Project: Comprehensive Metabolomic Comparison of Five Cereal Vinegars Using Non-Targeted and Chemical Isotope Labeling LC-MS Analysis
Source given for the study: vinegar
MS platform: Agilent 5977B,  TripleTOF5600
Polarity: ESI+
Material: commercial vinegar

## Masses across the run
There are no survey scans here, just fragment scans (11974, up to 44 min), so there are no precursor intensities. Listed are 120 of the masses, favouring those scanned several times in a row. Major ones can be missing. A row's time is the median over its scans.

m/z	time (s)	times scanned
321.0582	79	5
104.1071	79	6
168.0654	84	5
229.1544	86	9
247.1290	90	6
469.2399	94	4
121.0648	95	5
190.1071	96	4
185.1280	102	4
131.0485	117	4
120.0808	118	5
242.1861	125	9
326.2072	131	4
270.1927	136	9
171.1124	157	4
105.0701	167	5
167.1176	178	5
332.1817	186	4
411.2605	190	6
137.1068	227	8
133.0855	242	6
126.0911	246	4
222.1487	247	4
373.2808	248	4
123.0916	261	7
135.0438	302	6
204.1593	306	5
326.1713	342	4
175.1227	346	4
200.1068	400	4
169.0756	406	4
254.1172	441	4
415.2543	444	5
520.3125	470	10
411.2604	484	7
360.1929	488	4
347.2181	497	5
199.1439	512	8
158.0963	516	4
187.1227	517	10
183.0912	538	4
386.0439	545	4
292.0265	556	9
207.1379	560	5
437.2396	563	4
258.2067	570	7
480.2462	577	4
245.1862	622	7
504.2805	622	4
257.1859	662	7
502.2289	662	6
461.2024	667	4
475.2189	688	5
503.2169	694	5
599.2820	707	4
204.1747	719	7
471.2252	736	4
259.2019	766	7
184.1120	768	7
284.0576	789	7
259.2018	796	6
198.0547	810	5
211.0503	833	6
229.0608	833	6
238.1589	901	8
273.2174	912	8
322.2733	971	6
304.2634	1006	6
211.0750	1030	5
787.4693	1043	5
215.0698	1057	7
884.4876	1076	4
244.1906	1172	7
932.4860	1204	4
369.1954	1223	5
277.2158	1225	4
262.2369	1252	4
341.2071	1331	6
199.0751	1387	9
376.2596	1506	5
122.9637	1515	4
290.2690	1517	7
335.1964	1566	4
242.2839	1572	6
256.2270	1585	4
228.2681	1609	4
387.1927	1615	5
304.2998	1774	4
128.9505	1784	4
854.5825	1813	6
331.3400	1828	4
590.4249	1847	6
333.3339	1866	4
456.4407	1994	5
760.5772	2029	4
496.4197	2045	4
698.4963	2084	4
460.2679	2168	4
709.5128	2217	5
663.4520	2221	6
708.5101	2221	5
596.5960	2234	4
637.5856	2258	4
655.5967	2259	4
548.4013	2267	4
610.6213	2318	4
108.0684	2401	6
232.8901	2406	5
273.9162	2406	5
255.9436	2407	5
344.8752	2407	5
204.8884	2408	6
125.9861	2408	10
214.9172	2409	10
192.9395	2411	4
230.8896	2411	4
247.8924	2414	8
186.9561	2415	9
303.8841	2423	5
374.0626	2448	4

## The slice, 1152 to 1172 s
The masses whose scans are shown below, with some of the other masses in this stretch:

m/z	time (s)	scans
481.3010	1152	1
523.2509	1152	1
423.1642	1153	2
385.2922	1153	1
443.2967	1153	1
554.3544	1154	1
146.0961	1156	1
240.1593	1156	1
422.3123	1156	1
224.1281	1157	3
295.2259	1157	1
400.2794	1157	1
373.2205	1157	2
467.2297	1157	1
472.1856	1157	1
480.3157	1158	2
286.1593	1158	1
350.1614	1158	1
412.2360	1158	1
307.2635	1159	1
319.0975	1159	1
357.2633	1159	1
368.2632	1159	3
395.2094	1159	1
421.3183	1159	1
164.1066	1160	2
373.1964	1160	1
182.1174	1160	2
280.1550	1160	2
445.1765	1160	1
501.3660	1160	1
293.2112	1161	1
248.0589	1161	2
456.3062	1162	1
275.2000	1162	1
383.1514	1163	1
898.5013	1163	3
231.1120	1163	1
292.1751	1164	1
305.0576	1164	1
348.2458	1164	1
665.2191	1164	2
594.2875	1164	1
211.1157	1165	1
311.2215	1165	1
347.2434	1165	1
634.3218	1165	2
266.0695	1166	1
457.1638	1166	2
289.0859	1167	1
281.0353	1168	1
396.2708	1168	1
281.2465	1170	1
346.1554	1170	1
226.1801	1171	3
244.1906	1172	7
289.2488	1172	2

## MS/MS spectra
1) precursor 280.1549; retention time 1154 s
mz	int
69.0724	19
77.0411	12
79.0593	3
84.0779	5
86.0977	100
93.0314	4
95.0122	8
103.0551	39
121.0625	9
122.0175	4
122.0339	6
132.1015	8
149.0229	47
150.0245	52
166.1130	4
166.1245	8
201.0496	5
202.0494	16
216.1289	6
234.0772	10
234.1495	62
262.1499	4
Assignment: Tentative composition C15H22NO4+.

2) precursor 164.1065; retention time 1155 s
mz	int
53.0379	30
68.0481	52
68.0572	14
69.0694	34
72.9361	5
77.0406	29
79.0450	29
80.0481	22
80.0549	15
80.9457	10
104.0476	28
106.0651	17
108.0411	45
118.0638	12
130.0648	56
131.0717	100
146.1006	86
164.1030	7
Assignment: Composition C10H14NO+; not identified further. May be an in-source fragment.

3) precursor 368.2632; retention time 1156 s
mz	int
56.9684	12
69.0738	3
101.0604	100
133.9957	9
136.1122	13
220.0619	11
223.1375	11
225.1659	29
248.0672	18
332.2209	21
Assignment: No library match. Tentative formulas, best first: C17H38NO7+, score 0.24. Small ions: 136.1122 C9H14N+, 101.0604 C5H9O2+.

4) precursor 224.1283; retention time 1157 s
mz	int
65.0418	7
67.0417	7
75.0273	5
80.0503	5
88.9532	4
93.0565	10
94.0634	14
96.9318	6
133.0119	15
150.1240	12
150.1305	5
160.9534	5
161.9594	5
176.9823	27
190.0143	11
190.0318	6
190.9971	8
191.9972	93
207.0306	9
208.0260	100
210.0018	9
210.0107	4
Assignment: Tentative composition C12H18NO3+. Much of the strong signal is not assigned to this ion.

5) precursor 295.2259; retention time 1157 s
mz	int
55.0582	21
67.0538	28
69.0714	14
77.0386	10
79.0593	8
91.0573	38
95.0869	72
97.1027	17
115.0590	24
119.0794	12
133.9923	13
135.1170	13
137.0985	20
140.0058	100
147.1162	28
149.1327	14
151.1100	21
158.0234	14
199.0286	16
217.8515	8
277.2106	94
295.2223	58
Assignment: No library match. Formula: undetermined. Small ions: 149.1327 C11H17+, 135.1170 C10H15+, 77.0386 C6H5+, 67.0538 C5H7+.

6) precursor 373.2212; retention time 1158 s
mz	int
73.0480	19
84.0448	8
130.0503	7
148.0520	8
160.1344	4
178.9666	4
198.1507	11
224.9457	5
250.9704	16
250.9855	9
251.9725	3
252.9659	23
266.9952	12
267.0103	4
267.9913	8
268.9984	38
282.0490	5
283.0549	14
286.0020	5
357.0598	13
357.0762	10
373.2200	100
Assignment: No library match. Formula: undetermined. Small ions: 160.1344 C8H18NO2+, 130.0503 C5H8NO3+, 84.0448 C4H6NO+. Often a marker: 84.0448 (glutamate or glutamine fragment); isomers are possible.

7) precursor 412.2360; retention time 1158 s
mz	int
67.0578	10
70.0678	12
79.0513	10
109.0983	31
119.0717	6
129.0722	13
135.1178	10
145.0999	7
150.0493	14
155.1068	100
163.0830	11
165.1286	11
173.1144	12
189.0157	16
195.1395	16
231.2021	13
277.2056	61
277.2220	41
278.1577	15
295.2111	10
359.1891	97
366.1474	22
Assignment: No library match. Formula: undetermined. Small ions: 165.1286 C11H17O+, 135.1178 C10H15+.

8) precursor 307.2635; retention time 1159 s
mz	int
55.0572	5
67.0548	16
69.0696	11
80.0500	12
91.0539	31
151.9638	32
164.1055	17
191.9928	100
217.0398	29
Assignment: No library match. Formula: undetermined. Small ions: 91.0539 C7H7+, 80.0500 C5H6N+, 69.0696 C5H9+, 67.0548 C5H7+. Often a marker: 91.0539 (benzyl or tropylium); isomers are possible.

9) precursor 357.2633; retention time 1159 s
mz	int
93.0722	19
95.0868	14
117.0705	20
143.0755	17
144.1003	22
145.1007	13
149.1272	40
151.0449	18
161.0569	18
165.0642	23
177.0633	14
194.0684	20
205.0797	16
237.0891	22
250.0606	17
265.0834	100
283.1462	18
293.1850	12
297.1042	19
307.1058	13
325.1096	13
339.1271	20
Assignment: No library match. Formula: undetermined. Small ions: 117.0705 C9H9+, 95.0868 C7H11+.

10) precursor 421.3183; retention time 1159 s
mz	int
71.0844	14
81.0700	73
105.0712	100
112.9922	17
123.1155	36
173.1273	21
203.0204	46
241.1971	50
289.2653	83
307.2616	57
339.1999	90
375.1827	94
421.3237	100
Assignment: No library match. Formula: undetermined. Small ions: 105.0712 C8H9+, 81.0700 C6H9+.

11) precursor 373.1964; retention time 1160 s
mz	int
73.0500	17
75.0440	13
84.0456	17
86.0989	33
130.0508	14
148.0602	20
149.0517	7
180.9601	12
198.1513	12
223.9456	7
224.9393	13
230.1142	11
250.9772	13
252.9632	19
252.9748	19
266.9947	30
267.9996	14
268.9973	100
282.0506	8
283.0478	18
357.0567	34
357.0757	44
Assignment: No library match. Formula: undetermined. Small ions: 130.0508 C5H8NO3+, 84.0456 C4H6NO+, 75.0440 C3H7O2+. Often a marker: 84.0456 (glutamate or glutamine fragment); isomers are possible.

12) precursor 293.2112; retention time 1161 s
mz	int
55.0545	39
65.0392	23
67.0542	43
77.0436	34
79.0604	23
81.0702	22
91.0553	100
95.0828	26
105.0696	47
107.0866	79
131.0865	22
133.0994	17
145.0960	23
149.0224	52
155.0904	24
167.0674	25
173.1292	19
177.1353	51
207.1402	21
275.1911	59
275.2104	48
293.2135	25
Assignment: Composition C18H29O3+; not identified further. Much of the strong signal is not assigned to this ion.

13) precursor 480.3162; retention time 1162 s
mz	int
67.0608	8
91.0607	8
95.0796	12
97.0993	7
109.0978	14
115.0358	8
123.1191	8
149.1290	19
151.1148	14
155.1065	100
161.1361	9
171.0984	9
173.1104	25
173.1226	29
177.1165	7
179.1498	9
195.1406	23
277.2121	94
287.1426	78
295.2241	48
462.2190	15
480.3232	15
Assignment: Tentative composition C23H46NO9+. This spectrum alone may not be enough to confirm it.

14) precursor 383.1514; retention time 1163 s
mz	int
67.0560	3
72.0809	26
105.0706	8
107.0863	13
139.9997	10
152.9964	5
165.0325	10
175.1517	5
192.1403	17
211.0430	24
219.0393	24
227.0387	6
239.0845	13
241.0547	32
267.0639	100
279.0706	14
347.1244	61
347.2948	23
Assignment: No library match. Formula: undetermined. Small ions: 107.0863 C8H11+, 105.0706 C8H9+, 72.0809 C4H10N+.

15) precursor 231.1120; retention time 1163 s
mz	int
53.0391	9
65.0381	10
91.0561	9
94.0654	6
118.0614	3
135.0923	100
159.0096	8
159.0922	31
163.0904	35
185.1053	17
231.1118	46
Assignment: Tentative composition C13H15N2O2+. This spectrum alone may not be enough to confirm it.
Fragment ions: 53.0391: C4H5+ | 65.0381: C5H5+ | 94.0654: C6H8N+ | 135.0923: C8H11N2+ loss of C5H4O2 | 159.0922: C10H11N2+ loss of C3H4O2 | 231.1118: C13H15N2O2+ (precursor)

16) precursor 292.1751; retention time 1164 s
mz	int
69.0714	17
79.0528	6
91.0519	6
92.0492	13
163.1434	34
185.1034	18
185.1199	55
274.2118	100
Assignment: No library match. Formula: undetermined. Small ions: 163.1434 C7H19N2O2+, 92.0492 C6H6N+.

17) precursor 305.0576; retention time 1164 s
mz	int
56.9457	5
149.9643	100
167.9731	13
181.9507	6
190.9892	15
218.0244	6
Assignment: Reads as inorganic or metal-containing ion.

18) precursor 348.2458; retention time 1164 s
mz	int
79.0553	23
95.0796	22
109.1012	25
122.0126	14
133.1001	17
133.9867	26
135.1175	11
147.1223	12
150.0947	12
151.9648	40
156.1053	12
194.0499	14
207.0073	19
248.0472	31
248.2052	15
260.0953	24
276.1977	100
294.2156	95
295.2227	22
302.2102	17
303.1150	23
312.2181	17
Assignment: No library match. Formula: undetermined. Precursor loses 3 H2O to 294.2156. Small ions: 135.1175 C10H15+, 109.1012 C8H13+, 79.0553 C6H7+.

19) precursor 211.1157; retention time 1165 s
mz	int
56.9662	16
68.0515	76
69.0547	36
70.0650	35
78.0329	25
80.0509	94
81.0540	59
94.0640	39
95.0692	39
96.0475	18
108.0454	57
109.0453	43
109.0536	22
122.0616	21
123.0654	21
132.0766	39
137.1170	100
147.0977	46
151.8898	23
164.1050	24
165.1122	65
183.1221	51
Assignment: Composition C11H16NO3+; not identified further. The selected precursor is its M+1 isotope peak.

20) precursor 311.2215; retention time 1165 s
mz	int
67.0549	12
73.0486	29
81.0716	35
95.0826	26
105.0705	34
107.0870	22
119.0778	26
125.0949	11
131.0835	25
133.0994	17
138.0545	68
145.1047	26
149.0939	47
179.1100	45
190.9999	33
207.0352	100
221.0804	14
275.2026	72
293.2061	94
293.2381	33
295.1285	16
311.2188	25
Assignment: Likely formula C18H30O4 ([M+H]+, ion C18H31O4+). Much of the strong signal is not assigned to this ion.

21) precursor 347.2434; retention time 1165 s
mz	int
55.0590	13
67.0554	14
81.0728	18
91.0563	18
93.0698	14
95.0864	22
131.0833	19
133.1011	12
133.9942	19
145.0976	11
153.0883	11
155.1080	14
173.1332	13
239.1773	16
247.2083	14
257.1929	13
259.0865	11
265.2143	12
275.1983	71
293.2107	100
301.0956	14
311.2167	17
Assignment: Tentative composition C18H35O6+. This ion alone may not settle the call.

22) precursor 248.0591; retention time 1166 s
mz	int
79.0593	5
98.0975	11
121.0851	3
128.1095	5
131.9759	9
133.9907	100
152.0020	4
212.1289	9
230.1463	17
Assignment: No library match. Tentative formulas, best first: C9H14NO5S+, score 0.26. Small ions: 98.0975 C6H12N+.

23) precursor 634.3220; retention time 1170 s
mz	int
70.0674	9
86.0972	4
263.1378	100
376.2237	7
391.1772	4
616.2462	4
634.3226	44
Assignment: Tentative composition C34H44N5O7+.
Fragment ions: 86.0972: C5H12N+ | 376.2237: C20H30N3O4+ | 634.3226: C34H44N5O7+ (precursor)

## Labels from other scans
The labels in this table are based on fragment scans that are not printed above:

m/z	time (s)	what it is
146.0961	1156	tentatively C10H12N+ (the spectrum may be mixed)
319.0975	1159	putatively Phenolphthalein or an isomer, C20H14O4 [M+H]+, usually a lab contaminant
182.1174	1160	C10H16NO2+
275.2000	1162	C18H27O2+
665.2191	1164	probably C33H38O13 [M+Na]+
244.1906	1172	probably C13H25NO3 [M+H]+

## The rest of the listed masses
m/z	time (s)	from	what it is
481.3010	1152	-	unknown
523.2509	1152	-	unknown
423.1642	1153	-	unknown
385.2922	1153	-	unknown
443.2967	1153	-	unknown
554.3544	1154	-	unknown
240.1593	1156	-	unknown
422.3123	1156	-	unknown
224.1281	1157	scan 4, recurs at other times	tentatively C12H18NO3+ (the spectrum may be mixed) (perhaps background, or a peak's tail)
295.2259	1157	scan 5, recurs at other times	unknown (perhaps background, or a peak's tail)
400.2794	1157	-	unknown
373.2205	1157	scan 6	unknown
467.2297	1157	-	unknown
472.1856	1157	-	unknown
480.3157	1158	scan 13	tentatively C23H46NO9+
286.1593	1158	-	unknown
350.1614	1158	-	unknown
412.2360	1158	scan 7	unknown
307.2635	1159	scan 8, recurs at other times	unknown (perhaps background, or a peak's tail)
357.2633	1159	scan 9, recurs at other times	unknown (perhaps background, or a peak's tail)
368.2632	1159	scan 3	unknown
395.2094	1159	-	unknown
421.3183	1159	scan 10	unknown
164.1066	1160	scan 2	probably C10H14NO+
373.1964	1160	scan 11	unknown
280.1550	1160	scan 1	tentatively C15H22NO4+
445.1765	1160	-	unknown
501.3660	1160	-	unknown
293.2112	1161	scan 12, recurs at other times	probably C18H29O3+ (the spectrum may be mixed) (perhaps background, or a peak's tail)
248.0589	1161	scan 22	unknown
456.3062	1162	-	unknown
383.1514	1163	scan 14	unknown
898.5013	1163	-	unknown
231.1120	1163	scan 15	tentatively C13H15N2O2+
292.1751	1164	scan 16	unknown
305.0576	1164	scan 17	probably an inorganic or metal-containing ion
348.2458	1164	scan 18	unknown
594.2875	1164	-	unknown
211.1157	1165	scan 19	perhaps an isotope peak of C11H16NO3+
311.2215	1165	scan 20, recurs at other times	probably C18H30O4 [M+H]+ (the spectrum may be mixed) (perhaps background, or a peak's tail)
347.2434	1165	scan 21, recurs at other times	tentatively C18H35O6+ (perhaps background, or a peak's tail)
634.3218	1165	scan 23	tentatively C34H44N5O7+
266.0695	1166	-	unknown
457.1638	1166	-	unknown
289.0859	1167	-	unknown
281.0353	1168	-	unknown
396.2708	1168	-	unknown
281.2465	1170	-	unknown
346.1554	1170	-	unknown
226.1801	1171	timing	probably [M+H-H2O]+ of the molecule that gives 244.1906 (C13H25NO3)
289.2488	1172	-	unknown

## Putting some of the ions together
- At 1172 s, 2 masses probably come from one molecule, C13H25NO3: 244.1906 [M+H]+ and 226.1801 [M+H-H2O]+.